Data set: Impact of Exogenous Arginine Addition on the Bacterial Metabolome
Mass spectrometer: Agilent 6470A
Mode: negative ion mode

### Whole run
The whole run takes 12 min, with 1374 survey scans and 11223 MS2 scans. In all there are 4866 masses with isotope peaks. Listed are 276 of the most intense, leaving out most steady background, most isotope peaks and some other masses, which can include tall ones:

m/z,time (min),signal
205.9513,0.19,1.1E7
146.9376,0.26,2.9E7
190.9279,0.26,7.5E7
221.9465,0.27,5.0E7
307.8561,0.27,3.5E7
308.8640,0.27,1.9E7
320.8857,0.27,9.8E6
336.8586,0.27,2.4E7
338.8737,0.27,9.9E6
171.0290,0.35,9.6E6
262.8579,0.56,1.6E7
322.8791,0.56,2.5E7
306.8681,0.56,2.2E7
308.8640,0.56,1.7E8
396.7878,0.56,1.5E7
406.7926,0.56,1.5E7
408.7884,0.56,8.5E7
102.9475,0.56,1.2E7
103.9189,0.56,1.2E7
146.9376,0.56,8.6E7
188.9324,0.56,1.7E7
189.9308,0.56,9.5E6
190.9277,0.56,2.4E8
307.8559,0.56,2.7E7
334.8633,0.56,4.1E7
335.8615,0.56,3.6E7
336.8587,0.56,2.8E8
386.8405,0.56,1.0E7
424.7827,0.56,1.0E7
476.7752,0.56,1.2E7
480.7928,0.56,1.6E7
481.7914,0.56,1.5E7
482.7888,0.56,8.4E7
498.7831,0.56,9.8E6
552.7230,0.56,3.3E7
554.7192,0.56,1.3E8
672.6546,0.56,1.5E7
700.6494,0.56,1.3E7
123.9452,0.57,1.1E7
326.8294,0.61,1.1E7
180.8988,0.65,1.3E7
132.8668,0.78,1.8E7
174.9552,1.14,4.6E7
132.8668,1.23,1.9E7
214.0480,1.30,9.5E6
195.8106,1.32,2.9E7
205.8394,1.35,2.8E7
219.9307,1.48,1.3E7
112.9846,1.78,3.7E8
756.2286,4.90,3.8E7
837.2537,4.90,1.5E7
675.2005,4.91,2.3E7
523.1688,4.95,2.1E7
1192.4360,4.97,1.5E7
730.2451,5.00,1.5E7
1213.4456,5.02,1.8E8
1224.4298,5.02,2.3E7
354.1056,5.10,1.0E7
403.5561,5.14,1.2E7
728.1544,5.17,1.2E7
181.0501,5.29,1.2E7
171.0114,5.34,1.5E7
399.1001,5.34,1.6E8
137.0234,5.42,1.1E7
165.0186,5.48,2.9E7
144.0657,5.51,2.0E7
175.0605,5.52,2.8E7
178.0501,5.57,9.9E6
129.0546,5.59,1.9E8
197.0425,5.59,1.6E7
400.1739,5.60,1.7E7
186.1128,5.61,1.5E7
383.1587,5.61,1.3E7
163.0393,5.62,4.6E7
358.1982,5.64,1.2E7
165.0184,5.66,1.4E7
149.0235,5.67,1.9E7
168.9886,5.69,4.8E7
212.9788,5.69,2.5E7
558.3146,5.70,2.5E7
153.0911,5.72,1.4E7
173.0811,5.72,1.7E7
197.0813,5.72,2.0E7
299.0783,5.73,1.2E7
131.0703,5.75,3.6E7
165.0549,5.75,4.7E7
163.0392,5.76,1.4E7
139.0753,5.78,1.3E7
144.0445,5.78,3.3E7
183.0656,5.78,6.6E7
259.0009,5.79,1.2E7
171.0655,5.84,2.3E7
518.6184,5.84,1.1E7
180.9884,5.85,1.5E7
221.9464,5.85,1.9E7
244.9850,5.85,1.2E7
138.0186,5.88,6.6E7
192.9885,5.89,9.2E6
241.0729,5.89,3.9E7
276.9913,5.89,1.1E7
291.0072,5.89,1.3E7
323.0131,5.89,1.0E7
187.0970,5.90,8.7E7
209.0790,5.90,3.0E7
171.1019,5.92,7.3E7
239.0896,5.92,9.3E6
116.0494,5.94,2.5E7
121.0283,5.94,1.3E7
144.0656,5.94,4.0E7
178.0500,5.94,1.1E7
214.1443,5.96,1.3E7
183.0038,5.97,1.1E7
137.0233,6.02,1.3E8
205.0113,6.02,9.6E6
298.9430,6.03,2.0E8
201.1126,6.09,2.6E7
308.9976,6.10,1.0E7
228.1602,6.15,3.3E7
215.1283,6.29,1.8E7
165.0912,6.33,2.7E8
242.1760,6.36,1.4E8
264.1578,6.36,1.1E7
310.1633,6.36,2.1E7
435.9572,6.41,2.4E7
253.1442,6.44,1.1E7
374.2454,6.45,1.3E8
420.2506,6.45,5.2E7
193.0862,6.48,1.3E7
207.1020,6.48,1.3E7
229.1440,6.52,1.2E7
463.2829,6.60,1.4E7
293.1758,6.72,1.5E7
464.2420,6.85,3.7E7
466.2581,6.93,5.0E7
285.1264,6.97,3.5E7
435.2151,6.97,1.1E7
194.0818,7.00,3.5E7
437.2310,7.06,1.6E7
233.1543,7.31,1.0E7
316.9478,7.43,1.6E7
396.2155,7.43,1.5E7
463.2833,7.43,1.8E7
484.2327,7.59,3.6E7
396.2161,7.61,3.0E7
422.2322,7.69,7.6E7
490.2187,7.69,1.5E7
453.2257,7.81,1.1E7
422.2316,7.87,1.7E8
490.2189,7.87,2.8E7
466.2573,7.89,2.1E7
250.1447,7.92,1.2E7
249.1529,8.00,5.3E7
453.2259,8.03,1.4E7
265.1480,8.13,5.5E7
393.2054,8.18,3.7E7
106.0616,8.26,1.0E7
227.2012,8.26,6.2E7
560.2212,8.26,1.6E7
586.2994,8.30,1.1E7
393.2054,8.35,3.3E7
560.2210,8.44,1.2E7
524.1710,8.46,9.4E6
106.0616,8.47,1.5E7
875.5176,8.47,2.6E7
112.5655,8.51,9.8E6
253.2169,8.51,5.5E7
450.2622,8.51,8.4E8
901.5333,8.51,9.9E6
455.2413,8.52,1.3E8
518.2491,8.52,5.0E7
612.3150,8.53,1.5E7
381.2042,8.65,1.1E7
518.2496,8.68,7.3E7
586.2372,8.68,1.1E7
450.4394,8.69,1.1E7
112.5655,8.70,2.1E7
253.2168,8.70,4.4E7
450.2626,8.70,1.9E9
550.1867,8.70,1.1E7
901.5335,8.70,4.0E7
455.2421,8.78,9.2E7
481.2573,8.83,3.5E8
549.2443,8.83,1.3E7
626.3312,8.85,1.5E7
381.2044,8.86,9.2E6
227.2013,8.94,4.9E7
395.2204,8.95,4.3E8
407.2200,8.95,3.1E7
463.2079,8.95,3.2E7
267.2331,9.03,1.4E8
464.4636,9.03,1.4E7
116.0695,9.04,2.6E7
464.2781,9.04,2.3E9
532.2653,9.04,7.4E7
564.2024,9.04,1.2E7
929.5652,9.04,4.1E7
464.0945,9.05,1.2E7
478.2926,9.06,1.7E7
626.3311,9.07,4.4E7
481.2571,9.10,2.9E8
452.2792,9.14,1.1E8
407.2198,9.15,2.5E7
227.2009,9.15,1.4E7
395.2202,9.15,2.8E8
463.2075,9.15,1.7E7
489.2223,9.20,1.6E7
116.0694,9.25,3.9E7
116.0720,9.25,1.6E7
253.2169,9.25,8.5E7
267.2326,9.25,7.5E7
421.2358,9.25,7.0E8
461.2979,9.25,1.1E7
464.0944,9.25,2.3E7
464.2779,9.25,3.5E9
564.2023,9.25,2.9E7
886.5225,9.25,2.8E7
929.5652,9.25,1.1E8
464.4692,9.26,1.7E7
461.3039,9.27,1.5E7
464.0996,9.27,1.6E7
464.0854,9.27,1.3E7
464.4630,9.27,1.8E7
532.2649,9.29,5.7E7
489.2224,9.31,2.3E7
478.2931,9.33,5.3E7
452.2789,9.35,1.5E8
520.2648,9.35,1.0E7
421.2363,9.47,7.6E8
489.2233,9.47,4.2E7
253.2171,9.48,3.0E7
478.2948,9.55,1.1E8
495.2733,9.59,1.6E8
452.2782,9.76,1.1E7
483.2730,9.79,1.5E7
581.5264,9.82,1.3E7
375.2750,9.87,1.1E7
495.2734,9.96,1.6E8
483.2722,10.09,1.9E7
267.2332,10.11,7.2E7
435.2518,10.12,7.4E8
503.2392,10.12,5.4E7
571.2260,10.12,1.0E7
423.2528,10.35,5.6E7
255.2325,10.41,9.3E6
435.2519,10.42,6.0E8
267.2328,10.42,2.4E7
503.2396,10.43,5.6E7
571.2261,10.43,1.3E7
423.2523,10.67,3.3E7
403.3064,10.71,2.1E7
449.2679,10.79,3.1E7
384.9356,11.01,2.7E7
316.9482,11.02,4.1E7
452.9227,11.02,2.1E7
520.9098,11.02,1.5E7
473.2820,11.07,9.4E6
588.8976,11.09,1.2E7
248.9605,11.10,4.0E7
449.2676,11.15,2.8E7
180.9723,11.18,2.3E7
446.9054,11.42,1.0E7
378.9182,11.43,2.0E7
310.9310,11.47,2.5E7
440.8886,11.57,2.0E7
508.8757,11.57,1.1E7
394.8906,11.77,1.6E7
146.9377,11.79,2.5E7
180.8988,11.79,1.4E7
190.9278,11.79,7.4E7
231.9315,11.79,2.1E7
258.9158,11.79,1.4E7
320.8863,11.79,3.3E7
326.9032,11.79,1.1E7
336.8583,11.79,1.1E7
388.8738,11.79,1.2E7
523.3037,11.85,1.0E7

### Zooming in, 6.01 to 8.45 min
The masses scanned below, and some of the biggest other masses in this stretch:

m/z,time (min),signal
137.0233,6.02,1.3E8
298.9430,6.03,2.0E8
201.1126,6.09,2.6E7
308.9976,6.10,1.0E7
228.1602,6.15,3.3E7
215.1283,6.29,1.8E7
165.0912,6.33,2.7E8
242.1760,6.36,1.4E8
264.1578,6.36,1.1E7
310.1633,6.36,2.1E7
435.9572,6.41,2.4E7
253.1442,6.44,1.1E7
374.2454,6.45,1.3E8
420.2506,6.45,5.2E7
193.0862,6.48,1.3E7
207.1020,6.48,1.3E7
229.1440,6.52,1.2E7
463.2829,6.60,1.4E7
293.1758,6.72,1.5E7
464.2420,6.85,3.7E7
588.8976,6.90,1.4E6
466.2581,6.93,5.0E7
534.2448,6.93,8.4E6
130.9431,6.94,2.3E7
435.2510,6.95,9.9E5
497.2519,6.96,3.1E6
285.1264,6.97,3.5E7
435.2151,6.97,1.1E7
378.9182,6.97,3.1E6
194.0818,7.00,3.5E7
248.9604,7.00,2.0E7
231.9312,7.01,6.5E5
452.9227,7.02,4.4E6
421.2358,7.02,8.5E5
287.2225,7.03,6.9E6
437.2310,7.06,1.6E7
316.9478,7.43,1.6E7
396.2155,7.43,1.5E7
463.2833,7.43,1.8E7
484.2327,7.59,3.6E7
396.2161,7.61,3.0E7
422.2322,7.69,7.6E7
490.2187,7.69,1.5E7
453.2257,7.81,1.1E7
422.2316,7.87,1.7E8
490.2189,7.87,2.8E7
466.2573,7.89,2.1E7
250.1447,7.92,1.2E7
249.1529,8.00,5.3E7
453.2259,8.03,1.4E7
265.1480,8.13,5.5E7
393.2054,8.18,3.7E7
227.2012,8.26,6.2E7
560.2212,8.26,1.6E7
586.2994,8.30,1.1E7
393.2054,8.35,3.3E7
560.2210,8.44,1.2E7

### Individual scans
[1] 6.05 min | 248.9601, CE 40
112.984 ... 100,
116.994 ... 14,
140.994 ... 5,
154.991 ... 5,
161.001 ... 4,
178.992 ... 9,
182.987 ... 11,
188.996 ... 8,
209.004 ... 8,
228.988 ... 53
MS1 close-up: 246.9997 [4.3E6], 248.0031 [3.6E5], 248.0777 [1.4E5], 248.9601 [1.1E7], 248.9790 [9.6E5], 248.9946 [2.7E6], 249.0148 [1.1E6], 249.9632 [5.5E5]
Probably not a sample metabolite as such: salt cluster ion, C4O4F6Na-. This scan alone may not settle the call.

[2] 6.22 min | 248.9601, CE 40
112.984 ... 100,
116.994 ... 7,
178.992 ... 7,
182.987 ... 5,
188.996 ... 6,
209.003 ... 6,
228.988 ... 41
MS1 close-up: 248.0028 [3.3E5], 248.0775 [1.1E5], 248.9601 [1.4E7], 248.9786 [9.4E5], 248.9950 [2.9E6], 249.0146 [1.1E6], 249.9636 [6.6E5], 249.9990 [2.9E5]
Probably not a sample metabolite as such: salt cluster ion, C4O4F6Na-.

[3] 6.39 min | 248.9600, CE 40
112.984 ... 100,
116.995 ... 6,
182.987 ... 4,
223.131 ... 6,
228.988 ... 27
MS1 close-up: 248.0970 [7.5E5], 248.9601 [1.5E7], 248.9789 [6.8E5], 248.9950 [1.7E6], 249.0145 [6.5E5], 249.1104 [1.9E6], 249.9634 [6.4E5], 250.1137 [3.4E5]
Probably not a sample metabolite as such: salt cluster ion, C4O4F6Na-.

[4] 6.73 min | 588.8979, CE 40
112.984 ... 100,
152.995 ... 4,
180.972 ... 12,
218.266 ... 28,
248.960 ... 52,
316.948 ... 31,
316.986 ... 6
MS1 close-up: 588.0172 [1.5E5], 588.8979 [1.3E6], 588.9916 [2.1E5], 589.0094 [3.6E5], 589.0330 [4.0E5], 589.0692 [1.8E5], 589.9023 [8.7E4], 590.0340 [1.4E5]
Reads as inorganic or metal-containing ion.

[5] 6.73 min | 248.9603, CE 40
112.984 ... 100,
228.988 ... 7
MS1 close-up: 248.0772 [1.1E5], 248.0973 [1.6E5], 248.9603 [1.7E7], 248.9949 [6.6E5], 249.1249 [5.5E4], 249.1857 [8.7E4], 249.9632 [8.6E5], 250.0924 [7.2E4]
Probably not a sample metabolite as such: salt cluster ion, C4O4F6Na-.

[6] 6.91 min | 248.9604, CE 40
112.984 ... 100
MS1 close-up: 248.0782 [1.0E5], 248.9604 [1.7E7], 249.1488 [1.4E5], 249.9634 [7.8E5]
Probably not a sample metabolite as such: salt cluster ion, C4O4F6Na-.

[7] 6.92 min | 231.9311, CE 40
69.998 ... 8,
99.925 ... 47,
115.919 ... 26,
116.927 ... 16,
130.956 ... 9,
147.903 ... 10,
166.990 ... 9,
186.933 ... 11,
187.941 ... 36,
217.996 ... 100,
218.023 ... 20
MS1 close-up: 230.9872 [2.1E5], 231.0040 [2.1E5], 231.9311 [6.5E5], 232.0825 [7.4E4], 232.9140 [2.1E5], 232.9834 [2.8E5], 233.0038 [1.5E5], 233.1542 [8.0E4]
Reads as inorganic or metal-containing ion.

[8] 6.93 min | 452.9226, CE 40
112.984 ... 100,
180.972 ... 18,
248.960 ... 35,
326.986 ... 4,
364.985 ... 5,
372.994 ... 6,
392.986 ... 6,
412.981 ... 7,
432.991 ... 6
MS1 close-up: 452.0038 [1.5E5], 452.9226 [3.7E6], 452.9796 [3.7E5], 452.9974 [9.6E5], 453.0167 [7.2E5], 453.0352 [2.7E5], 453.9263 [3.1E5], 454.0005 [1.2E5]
Reads as inorganic or metal-containing ion.

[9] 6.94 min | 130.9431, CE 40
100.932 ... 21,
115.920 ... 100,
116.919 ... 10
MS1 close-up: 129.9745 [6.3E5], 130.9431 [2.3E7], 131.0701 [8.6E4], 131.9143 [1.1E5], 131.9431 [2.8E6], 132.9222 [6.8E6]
Reads as inorganic or metal-containing ion.

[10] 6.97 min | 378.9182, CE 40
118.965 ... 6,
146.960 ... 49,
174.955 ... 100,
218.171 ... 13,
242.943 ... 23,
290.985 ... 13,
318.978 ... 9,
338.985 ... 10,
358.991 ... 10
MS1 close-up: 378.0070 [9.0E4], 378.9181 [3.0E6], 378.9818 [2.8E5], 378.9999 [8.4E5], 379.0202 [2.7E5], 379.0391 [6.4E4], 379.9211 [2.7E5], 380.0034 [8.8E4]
Reads as inorganic or metal-containing ion.

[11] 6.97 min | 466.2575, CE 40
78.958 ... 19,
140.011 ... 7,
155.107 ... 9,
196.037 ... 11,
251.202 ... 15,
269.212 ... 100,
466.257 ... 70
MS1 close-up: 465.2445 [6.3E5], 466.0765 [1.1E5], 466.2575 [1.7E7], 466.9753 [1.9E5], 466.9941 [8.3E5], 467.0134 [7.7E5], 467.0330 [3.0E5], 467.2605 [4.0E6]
Composition C21H41NO8P-; not identified further.
Assigned peaks: 78.958 O3P-; 140.011 C2H7NO4P-; 155.107 C9H15O2-; 251.202 C16H27O2-; 269.212 C16H29O3-; 466.257 C21H41NO8P- (precursor)

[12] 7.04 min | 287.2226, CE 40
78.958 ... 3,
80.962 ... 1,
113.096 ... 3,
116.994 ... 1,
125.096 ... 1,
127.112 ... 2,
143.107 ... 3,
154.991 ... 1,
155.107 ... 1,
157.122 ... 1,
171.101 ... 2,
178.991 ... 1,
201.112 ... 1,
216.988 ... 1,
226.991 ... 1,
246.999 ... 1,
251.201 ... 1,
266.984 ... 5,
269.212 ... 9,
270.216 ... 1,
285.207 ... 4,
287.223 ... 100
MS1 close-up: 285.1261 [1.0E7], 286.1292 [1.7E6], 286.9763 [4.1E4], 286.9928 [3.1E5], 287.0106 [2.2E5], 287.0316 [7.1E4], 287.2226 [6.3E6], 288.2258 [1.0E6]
Composition C16H31O4-; not identified further. Likely class: Fatty Acyls.
Assigned peaks: 113.096 C7H13O-; 125.096 C8H13O-; 127.112 C8H15O-; 143.107 C8H15O2-; 155.107 C9H15O2-; 157.122 C9H17O2-; 171.101 C9H15O3-; 201.112 C10H17O4- (loss of C6H14); 251.201 C16H27O2- (loss of 2 H2O); 269.212 C16H29O3- (loss of H2O); 287.223 C16H31O4- (precursor)

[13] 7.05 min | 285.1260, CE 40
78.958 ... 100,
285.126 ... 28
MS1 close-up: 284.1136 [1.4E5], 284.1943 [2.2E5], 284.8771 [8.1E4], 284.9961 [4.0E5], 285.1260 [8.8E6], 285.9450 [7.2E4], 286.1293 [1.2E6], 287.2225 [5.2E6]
C14H22O4P-; most likely C14H23O4P as [M-H]-. No structure assigned.
Assigned peaks: 78.958 O3P-; 285.126 C14H22O4P- (precursor)
Chance of each structure for C14H23O4P [M-H]-: 0.09 (4-octylphenyl) dihydrogen phosphate, CCCCCCCCc1ccc(OP(=O)(O)O)cc1; 0.07 (2,4-ditert-butylphenyl) dihydrogen phosphate, CC(C)(C)c1ccc(OP(=O)(O)O)c(C(C)(C)C)c1; 0.84 not listed

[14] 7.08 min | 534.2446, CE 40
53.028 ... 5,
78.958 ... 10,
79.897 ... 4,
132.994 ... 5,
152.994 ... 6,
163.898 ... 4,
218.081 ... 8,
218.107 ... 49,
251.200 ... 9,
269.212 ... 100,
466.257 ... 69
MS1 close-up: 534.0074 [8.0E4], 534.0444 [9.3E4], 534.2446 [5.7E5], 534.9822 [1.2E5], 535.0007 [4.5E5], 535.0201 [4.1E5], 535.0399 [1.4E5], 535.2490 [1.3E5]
Tentatively the lipid PE 16:0 (C21H42NO8P, [M-H+HCOONa]-). This ion alone may not settle the call.
Assigned peaks: 78.958 O3P-; 218.081 C12H12NO3-; 269.212 C16H29O3-

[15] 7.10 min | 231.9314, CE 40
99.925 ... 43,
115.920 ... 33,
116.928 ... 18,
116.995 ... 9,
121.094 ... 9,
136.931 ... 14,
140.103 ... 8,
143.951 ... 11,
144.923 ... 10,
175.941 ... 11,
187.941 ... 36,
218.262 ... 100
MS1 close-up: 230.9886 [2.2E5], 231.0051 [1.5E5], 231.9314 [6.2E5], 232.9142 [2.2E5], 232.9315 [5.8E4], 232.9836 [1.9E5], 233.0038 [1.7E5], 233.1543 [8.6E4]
Reads as inorganic or metal-containing ion.

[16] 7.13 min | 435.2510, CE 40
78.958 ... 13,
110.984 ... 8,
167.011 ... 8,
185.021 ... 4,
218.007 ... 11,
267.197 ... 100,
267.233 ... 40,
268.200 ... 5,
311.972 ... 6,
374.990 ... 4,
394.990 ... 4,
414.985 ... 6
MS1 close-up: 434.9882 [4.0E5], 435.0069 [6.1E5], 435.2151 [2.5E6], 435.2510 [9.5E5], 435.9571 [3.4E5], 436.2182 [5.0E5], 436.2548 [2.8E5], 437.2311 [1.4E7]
C21H40O7P-; most likely C21H41O7P as [M-H]-. No structure assigned. The spectrum may be mixed.
Assigned peaks: 78.958 O3P-; 110.984 CH4O4P-; 267.197 C16H27O3-; 267.233 C17H31O2-
Chance of each structure for C21H41O7P [M-H]-: 0.12 CCCCCCCC=CCCCCCCCC(=O)OCC(O)COP(=O)(O)OC (in silico); 0.03 CCCCCCC1CC1CCCCCCCC(=O)OCC(O)COP(=O)(O)OC (in silico); 0.85 not listed

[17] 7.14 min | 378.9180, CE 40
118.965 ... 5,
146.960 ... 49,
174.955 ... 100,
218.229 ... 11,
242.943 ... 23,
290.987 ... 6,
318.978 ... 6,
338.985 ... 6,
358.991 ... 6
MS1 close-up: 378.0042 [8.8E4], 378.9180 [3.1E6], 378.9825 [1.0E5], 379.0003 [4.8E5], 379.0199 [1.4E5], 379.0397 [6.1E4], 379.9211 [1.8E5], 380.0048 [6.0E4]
Reads as inorganic or metal-containing ion.

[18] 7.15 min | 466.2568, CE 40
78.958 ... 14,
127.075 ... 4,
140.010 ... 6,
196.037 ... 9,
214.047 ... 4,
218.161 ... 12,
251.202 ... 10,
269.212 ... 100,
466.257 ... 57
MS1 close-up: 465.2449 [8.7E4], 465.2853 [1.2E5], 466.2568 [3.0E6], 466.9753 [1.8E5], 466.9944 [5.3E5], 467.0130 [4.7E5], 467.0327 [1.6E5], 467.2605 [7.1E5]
Comes out with scan 14, and the two masses fit one molecule, C21H42NO8P, as [M-H+HCOONa]- there and [M-H]- here. So this ion is probably C21H41NO8P-.
Assigned peaks: 78.958 O3P-; 127.075 C7H11O2-; 140.010 C2H7NO4P-; 251.202 C16H27O2-; 269.212 C16H29O3-; 466.257 C21H41NO8P- (precursor)

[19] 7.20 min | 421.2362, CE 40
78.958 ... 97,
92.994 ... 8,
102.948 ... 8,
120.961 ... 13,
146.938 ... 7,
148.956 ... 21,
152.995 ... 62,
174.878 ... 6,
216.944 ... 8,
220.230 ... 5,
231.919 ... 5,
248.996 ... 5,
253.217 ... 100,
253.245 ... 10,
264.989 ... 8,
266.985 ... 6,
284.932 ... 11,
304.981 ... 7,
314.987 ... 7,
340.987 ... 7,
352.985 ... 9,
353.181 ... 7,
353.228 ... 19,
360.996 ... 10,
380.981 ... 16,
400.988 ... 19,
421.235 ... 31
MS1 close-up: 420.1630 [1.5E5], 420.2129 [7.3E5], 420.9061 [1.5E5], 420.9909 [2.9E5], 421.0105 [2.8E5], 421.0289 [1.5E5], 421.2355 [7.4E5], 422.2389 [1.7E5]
Likely the lipid LPA 17:1 (C20H39O7P, [M-H]-). The spectrum may be mixed.
Assigned peaks: 78.958 O3P-; 152.995 C3H6O5P-; 253.217 C16H29O2-; 421.235 C20H38O7P- (precursor)

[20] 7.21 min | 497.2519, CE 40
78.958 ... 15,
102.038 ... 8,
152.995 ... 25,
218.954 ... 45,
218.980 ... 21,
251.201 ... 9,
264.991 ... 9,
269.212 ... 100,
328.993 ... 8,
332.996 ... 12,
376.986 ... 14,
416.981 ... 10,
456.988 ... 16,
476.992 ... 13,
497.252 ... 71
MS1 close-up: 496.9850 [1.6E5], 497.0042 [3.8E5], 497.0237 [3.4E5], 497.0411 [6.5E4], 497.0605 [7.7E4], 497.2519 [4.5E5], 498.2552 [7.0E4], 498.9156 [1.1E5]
Composition C22H42O10P-; not identified further. Likely class: Glycerophospholipids.
Assigned peaks: 78.958 O3P-; 152.995 C3H6O5P-; 251.201 C16H27O2-; 269.212 C16H29O3-; 497.252 C22H42O10P- (precursor)

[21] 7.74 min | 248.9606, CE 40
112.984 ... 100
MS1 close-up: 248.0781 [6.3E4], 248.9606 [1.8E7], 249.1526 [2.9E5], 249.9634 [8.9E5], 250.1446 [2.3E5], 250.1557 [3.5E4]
Probably not a sample metabolite as such: salt cluster ion, C4O4F6Na-.

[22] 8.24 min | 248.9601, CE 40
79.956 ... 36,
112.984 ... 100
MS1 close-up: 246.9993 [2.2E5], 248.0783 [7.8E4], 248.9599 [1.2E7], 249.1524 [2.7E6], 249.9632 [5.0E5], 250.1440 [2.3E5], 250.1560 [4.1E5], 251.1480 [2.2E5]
Reads as inorganic or metal-containing ion.

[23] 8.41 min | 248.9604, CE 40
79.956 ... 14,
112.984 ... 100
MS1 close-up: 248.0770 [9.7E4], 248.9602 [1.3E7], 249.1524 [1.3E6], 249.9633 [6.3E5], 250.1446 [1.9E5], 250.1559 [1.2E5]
Reads as inorganic or metal-containing ion.

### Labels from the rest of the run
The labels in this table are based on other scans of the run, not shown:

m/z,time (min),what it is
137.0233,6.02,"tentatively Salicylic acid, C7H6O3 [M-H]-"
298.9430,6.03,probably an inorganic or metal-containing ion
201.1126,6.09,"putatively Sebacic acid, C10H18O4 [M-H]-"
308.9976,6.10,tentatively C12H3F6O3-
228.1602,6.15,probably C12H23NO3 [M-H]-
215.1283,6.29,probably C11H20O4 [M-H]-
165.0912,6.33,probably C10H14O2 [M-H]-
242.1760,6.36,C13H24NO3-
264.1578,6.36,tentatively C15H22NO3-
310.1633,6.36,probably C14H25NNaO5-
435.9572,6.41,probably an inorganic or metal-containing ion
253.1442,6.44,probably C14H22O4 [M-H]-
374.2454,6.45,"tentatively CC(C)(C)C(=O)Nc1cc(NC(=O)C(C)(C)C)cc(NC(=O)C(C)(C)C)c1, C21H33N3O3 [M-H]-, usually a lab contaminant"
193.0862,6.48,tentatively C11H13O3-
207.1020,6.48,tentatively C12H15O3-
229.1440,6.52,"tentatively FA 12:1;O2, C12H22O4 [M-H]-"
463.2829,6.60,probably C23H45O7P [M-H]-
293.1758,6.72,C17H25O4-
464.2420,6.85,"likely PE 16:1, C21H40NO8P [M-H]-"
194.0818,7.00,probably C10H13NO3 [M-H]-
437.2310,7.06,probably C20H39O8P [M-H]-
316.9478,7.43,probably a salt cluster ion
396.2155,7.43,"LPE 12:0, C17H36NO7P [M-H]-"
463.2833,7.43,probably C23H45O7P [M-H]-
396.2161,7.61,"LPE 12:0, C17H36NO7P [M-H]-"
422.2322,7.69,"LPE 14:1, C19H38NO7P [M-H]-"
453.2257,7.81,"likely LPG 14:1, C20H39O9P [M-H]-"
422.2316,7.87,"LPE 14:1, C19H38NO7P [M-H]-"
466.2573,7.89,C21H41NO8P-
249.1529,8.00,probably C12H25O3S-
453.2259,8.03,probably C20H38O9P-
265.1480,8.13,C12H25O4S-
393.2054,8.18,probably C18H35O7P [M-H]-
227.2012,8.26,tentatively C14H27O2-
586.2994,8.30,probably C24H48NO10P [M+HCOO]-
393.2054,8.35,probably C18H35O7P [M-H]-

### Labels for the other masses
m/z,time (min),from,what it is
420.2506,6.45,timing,"probably [M+HCOO]- of the molecule that gives 374.2454 (C21H33N3O3), usually a lab contaminant"
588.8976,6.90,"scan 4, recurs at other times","probably an inorganic or metal-containing ion (perhaps background, or a peak's tail)"
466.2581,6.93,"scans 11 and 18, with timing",probably [M-H]- of the molecule that gives 534.2448 (tentatively PE 16:0)
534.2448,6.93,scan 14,"tentatively PE 16:0, C21H42NO8P [M-H+HCOONa]-"
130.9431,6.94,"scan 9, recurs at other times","probably an inorganic or metal-containing ion (perhaps background, or a peak's tail)"
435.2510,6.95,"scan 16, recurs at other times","probably C21H41O7P [M-H]- (the spectrum may be mixed) (perhaps background, or a peak's tail)"
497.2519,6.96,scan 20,C22H42O10P-
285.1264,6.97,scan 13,probably C14H23O4P [M-H]-
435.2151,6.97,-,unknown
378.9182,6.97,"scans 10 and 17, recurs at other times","probably an inorganic or metal-containing ion (perhaps background, or a peak's tail)"
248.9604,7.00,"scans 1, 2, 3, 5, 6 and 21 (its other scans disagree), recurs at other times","probably a salt cluster ion (perhaps background, or a peak's tail)"
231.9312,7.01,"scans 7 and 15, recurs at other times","probably an inorganic or metal-containing ion (perhaps background, or a peak's tail)"
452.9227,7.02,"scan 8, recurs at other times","probably an inorganic or metal-containing ion (perhaps background, or a peak's tail)"
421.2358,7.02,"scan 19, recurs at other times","likely LPA 17:1, C20H39O7P [M-H]- (the spectrum may be mixed) (perhaps background, or a peak's tail)"
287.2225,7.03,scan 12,C16H31O4-
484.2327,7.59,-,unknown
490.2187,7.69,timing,probably [M-H+HCOONa]- of the molecule that gives 422.2322 (LPE 14:1)
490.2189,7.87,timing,probably [M-H+HCOONa]- of the molecule that gives 422.2316 (LPE 14:1)
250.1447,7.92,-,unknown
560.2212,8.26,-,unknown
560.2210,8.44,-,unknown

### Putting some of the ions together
- At 6.45 min, 2 masses probably come from one molecule, tentatively CC(C)(C)C(=O)Nc1cc(NC(=O)C(C)(C)C)cc(NC(=O)C(C)(C)C)c1 (C21H33N3O3), usually a lab contaminant: 374.2454 [M-H]- and 420.2506 [M+HCOO]-.
- At 6.93 min, 2 masses probably come from one molecule, tentatively PE 16:0 (C21H42NO8P): 534.2448 [M-H+HCOONa]- and 466.2581 [M-H]-.
- At 7.69 min, 2 masses probably come from one molecule, LPE 14:1 (C19H38NO7P): 422.2322 [M-H]- and 490.2187 [M-H+HCOONa]-.
- At 7.87 min, 2 masses probably come from one molecule, LPE 14:1 (C19H38NO7P): 422.2316 [M-H]- and 490.2189 [M-H+HCOONa]-.